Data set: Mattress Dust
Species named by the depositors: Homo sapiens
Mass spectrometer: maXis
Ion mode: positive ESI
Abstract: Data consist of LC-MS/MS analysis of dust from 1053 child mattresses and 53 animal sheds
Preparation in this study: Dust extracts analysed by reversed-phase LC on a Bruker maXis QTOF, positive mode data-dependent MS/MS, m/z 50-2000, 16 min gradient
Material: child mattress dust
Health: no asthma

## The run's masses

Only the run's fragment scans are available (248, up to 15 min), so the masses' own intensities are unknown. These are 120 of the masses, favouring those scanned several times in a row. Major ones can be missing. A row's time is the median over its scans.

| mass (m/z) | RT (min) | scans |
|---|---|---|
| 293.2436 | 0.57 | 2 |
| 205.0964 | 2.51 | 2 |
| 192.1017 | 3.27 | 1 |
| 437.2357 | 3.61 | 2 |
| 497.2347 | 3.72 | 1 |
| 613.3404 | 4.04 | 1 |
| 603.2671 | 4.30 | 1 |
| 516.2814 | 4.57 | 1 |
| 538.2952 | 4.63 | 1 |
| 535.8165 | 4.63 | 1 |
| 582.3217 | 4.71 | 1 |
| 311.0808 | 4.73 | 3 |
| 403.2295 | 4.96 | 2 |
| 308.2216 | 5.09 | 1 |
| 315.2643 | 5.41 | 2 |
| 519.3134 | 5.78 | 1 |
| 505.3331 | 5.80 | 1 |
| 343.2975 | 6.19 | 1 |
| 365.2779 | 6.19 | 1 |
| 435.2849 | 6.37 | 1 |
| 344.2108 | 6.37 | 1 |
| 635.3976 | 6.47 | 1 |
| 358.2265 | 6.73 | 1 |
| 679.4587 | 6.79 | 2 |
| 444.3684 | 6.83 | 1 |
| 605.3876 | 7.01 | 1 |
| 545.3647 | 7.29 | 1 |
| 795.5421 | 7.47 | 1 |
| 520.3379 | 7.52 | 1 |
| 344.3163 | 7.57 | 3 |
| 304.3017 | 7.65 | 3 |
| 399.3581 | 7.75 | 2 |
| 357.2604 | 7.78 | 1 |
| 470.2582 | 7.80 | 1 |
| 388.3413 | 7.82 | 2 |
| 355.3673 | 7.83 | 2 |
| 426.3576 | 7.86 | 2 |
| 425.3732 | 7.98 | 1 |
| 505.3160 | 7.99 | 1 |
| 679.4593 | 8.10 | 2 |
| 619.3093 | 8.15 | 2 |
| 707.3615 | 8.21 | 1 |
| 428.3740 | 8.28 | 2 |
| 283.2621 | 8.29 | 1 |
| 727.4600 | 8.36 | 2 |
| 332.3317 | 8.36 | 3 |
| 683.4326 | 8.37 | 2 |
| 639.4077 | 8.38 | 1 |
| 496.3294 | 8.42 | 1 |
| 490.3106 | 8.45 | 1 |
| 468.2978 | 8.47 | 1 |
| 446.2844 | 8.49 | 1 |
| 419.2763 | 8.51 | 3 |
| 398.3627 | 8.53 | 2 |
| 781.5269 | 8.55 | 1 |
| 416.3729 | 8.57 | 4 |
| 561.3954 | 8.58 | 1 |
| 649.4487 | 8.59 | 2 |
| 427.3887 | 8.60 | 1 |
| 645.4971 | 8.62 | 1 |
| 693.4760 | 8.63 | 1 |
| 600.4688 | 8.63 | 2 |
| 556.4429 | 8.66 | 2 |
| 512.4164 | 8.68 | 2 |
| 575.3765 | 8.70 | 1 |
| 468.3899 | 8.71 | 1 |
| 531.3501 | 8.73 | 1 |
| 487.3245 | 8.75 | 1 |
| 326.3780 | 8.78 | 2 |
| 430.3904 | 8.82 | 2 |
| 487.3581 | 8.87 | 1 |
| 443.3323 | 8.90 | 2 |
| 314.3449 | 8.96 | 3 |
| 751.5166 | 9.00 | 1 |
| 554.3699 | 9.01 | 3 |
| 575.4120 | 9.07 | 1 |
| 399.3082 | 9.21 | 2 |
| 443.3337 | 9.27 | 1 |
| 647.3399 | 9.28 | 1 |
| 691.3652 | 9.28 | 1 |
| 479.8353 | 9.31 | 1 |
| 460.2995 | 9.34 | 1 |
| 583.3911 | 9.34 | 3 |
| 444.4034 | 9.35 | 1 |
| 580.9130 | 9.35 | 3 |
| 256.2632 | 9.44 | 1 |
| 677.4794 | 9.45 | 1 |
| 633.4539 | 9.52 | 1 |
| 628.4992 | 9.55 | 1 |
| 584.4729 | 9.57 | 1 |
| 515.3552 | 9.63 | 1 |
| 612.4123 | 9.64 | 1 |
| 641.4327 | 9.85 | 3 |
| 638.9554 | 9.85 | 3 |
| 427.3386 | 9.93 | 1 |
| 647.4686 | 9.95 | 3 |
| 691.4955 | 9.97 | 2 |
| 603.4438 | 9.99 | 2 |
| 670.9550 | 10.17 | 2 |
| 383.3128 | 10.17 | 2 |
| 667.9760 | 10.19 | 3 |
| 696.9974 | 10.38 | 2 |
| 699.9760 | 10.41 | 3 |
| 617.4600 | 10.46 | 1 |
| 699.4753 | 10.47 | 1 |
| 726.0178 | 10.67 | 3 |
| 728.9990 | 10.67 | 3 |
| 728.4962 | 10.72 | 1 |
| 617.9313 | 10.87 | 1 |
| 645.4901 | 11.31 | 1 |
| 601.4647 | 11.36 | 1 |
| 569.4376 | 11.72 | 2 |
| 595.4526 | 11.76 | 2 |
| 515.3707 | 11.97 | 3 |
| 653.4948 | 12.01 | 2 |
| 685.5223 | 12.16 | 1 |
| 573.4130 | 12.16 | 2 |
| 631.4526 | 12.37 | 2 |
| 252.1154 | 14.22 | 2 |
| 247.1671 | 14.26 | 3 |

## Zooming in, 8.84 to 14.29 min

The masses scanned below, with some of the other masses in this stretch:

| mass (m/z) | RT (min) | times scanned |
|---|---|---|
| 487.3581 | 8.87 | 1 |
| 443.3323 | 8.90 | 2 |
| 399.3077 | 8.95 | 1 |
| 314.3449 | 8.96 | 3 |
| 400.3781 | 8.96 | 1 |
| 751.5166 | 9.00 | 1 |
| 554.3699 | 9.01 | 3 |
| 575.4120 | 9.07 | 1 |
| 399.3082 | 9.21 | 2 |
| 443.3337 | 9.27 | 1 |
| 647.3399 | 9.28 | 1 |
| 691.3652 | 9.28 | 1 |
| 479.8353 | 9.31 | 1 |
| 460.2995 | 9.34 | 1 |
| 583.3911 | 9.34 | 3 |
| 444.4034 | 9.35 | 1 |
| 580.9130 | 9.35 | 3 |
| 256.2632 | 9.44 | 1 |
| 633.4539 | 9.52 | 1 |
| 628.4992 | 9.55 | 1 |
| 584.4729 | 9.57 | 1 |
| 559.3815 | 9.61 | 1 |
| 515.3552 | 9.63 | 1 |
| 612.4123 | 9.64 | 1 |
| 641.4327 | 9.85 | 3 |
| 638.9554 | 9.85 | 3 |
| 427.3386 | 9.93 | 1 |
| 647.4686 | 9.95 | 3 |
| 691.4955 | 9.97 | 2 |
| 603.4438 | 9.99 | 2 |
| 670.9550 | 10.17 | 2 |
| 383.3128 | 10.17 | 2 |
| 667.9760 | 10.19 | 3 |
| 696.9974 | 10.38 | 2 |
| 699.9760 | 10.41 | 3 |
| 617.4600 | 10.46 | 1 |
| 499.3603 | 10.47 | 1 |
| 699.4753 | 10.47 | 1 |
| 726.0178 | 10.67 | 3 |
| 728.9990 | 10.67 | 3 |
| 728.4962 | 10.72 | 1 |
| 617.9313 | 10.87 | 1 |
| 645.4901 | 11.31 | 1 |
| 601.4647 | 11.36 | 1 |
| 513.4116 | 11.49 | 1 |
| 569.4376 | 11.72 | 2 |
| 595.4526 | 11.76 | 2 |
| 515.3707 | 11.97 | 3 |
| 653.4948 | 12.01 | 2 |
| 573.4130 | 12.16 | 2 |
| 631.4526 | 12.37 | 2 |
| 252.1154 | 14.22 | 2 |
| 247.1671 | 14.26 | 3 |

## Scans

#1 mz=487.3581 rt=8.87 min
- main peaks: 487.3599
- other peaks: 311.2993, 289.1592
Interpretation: Best ion formula, uncertain: C25H52NaO7+. This ion alone may not settle the call.

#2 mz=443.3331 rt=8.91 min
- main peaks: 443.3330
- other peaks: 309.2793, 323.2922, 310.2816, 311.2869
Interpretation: Ion C23H48NaO6+, likely [M+Na]+ of C23H48O6; structure open. This ion alone may not settle the call.

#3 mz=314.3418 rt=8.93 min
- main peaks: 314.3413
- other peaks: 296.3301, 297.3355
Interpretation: Ion C20H44NO+, likely [M+H]+ of C20H43NO; structure open.
Assigned peaks: 296.3301 C20H42N+ (loss of H2O); 314.3413 precursor

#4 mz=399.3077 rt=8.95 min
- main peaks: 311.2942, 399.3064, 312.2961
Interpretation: [M+Na]+ of C21H44O5; a weak lead is 2-[2-[2-(2-tridecan-7-yloxyethoxy)ethoxy]ethoxy]ethanol, CCCCCCC(CCCCCC)OCCOCCOCCOCCO or something close to it. Class: Organooxygen compounds. This ion alone may not settle the call.
Assigned peaks: 311.2942 C20H39O2+; 399.3064 precursor

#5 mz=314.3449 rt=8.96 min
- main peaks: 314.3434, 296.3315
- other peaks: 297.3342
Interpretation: Ion C20H44NO+, likely [M+H]+ of C20H43NO; structure open.
Assigned peaks: 296.3315 C20H42N+ (loss of H2O); 314.3434 precursor

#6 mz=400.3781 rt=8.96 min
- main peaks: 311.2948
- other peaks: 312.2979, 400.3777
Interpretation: [M]+ of C24H50NO3; a weak lead is 2-hydroxyethyl-dimethyl-(2-octadecanoyloxyethyl)azanium, CCCCCCCCCCCCCCCCCC(=O)OCC[N+](C)(C)CCO or something close to it.
Assigned peaks: 311.2948 C20H39O2+ (loss of C4H11NO); 400.3777 precursor

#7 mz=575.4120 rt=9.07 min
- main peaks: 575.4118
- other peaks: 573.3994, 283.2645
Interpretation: Best ion formula, uncertain: C29H60NaO9+. This ion alone may not settle the call.

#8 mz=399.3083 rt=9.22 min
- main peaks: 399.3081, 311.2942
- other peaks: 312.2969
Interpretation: [M+Na]+ of C21H44O5; a weak lead is 2-[2-[2-(2-tridecan-7-yloxyethoxy)ethoxy]ethoxy]ethanol, CCCCCCC(CCCCCC)OCCOCCOCCOCCO or something close to it. Class: Organooxygen compounds. This ion alone may not settle the call.
Assigned peaks: 311.2942 C20H39O2+; 399.3081 precursor

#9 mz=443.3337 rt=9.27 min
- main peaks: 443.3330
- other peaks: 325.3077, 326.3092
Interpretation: Ion C23H48NaO6+, likely [M+Na]+ of C23H48O6; structure open. This ion alone may not settle the call.
Assigned peaks: 325.3077 C21H41O2+; 443.3330 precursor

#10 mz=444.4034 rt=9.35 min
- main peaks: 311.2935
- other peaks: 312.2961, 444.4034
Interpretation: Best ion formula, uncertain: C26H54NO4+.
Assigned peaks: 311.2935 C20H39O2+; 444.4034 precursor
Candidates for C26H54NO4 [M]+, with the chance of each: CCCCCCCCCCCCCCCCCC(=O)OCC[N+](C)(C)CCOCCO (in silico) 11%; not listed 89%

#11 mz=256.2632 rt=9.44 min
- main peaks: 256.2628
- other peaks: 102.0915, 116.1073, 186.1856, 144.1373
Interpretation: [M+H]+ of C16H33NO; a weak lead is N-(3-methylbutyl)undecanamide, CCCCCCCCCCC(=O)NCCC(C)C or something close to it.
Assigned peaks: 102.0915 C5H12NO+; 116.1073 C6H14NO+; 144.1373 C8H18NO+; 186.1856 C11H24NO+ (loss of C5H10); 256.2628 precursor

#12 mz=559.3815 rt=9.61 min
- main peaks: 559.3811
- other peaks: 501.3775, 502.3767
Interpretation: [M+Na]+ of C28H56O9; a weak lead is CCCCCCCCCCCCCCOCCOCCOCCOCCOCCOCCOCC(=O)O or something close to it.
Candidates for C28H56O9 [M+Na]+, with the chance of each: CCCCCCCCCCCCCCOCCOCCOCCOCCOCCOCCOCC(=O)O 41%; CCCCCCCCCCCCC(C)OCCOCCOCCOCCOCCOCCOCC(=O)O 5%; not listed 54%

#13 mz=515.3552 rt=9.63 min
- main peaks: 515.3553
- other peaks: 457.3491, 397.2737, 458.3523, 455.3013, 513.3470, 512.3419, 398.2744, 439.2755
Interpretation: Best ion formula, uncertain: C26H52NaO8+.
Assigned peaks: 455.3013 C23H44NaO7+ (loss of C3H8O); 515.3553 precursor

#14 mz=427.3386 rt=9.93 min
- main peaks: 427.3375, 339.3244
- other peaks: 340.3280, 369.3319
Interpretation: [M+Na]+ of C23H48O5; a weak lead is 2-[2-[2-(2-pentadecoxyethoxy)ethoxy]ethoxy]ethanol, CCCCCCCCCCCCCCCOCCOCCOCCOCCO or something close to it. This ion alone may not settle the call.
Assigned peaks: 339.3244 C22H43O2+; 369.3319 C23H45O3+; 427.3375 precursor

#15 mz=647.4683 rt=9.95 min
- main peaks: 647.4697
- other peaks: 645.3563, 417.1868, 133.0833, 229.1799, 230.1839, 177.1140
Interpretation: Best ion formula, uncertain: C33H68NaO10+. A better scan would help confirm this.

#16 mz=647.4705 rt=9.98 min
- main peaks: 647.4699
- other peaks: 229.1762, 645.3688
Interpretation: Best ion formula, uncertain: C33H68NaO10+. A better scan would help confirm this.

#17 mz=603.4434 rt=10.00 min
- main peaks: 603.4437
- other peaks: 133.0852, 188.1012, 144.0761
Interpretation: Ion C31H64NaO9+, likely [M+Na]+ of C31H64O9; structure open. A better scan would help confirm this.
Candidates for C31H64O9 [M+Na]+, with the chance of each: CCCCCCCCCCCCCCCOCCOCCOCCOCCOCCOCCOCCOCCO 20%; CCCCCCCCCCCCCOCCOCCOCCOCCOCCOCCOCCOCCOCC 12%; CCCCCCCCCCCCOCC(C)OCC(C)OCC(C)OCCOCCOCCOCCOCCO 3%; not listed 65%

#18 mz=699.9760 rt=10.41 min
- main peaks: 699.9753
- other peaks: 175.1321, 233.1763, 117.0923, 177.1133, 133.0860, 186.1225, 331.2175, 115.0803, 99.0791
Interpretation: Formula C18H21BrFN5O16 ([M+K]+), rings plus double bonds: 10. No structure assigned.
Assigned peaks: 117.0923 C6H13O2+; 133.0860 C6H13O3+; 175.1321 C9H19O3+; 186.1225 C8H16N3O2+; 699.9753 precursor

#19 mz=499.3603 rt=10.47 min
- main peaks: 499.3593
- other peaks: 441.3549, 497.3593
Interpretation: Ion C26H52NaO7+, likely [M+Na]+ of C26H52O7; structure open. A better scan would help confirm this.
Candidates for C26H52O7 [M+Na]+, with the chance of each: CCCCCCCCCCCCCCCC(=O)OCCOCCOCCOCCOCCO 33%; CCCCCCCCOCCOCCOCCOCCOCCOC(=O)CCCCCCC 5%; not listed 62%

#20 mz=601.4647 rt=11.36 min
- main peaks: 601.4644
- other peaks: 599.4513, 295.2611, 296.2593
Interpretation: The ion is C32H66NaO8+. This ion alone may not settle the call.

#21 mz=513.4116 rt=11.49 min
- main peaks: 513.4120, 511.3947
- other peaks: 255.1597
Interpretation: The ion is C28H58NaO6+. This ion alone may not settle the call.

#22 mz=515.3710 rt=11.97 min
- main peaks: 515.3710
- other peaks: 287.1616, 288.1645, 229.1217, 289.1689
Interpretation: Ion C30H52NaO5+, likely [M+Na]+ of C30H52O5; structure open.
Assigned peaks: 287.1616 C16H24NaO3+; 515.3710 precursor
Candidates for C30H52O5 [M+Na]+, with the chance of each: 2-[2-(2-phenylmethoxypropoxy)propoxy]propyl tetradecanoate, CCCCCCCCCCCCCC(=O)OCC(C)OCC(C)OCC(C)OCc1ccccc1 13%; CCCCCCCCCCCCCC(=O)OC1CCC2(CO2)C(C2(C)OC2CC=C(C)C)C1OC (in silico) 12%; not listed 75%

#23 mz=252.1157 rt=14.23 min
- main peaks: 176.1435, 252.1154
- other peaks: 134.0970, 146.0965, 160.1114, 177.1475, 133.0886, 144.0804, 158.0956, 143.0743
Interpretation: Tentative formulas, best first: C12H18N3OS+, score 0.33. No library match.

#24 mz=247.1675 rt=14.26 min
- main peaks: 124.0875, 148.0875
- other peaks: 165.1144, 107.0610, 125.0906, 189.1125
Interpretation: Best ion formula, uncertain: C12H19N6+.
Assigned peaks: 107.0610 C6H7N2+; 124.0875 C6H10N3+; 148.0875 C8H10N3+ (loss of C4H9N3); 165.1144 C8H13N4+ (loss of C4H6N2); 189.1125 C10H13N4+ (loss of C2H6N2)

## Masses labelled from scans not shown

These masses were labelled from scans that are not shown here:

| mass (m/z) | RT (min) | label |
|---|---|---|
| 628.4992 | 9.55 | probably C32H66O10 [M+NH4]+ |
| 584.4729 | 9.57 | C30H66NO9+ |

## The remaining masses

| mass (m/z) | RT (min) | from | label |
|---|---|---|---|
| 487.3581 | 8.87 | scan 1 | tentatively C25H52NaO7+ |
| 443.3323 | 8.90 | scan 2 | probably C23H48O6 [M+Na]+ |
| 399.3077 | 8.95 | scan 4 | tentatively 2-[2-[2-(2-tridecan-7-yloxyethoxy)ethoxy]ethoxy]ethanol or an isomer, C21H44O5 [M+Na]+, usually a lab contaminant |
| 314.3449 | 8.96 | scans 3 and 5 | probably C20H43NO [M+H]+ |
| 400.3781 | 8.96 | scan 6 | tentatively 2-hydroxyethyl-dimethyl-(2-octadecanoyloxyethyl)azanium or an isomer, C24H50NO3 [M]+, usually a lab contaminant |
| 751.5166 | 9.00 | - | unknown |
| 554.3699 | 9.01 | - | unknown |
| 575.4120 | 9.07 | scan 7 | tentatively C29H60NaO9+ |
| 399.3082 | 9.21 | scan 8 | tentatively 2-[2-[2-(2-tridecan-7-yloxyethoxy)ethoxy]ethoxy]ethanol or an isomer, C21H44O5 [M+Na]+, usually a lab contaminant |
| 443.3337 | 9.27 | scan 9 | probably C23H48O6 [M+Na]+ |
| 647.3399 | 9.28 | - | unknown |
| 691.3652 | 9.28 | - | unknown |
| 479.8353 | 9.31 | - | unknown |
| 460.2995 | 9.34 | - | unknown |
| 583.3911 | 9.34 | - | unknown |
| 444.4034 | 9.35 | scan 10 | tentatively C26H54NO4+ |
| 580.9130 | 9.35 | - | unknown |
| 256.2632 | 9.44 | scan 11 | tentatively N-(3-methylbutyl)undecanamide or an isomer, C16H33NO [M+H]+ |
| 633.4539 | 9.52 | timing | probably [M+Na]+ of the molecule that gives 628.4992 (C32H66O10) |
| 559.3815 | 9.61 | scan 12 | tentatively CCCCCCCCCCCCCCOCCOCCOCCOCCOCCOCCOCC(=O)O or an isomer, C28H56O9 [M+Na]+, usually a lab contaminant |
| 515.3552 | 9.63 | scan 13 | tentatively C26H52NaO8+ |
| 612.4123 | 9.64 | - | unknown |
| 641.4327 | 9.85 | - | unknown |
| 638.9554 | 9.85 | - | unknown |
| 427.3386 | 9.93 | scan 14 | tentatively 2-[2-[2-(2-pentadecoxyethoxy)ethoxy]ethoxy]ethanol or an isomer, C23H48O5 [M+Na]+, usually a lab contaminant |
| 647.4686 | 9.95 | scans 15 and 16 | tentatively C33H68NaO10+ |
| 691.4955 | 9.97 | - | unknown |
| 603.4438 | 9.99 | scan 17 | probably C31H64O9 [M+Na]+ |
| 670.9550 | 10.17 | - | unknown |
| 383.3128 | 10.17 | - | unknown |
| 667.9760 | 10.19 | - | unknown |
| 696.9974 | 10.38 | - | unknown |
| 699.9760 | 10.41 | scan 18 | probably C18H21BrFN5O16 [M+K]+ |
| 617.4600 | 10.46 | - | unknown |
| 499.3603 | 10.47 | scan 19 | probably C26H52O7 [M+Na]+ |
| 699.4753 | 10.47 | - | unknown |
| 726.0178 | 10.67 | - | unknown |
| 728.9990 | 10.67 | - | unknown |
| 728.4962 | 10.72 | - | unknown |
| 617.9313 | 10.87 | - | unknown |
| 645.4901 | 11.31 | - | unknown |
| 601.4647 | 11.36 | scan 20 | probably C32H66NaO8+ |
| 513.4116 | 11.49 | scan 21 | probably C28H58NaO6+ |
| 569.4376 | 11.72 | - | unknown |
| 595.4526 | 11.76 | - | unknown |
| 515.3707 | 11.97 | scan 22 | probably C30H52O5 [M+Na]+ |
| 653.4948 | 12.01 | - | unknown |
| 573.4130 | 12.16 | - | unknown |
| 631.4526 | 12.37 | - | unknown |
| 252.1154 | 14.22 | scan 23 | unknown |
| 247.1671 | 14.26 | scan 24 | tentatively C12H19N6+ |

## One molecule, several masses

- At 9.55 min, 2 masses probably come from one molecule, C32H66O10: 628.4992 [M+NH4]+ and 633.4539 [M+Na]+.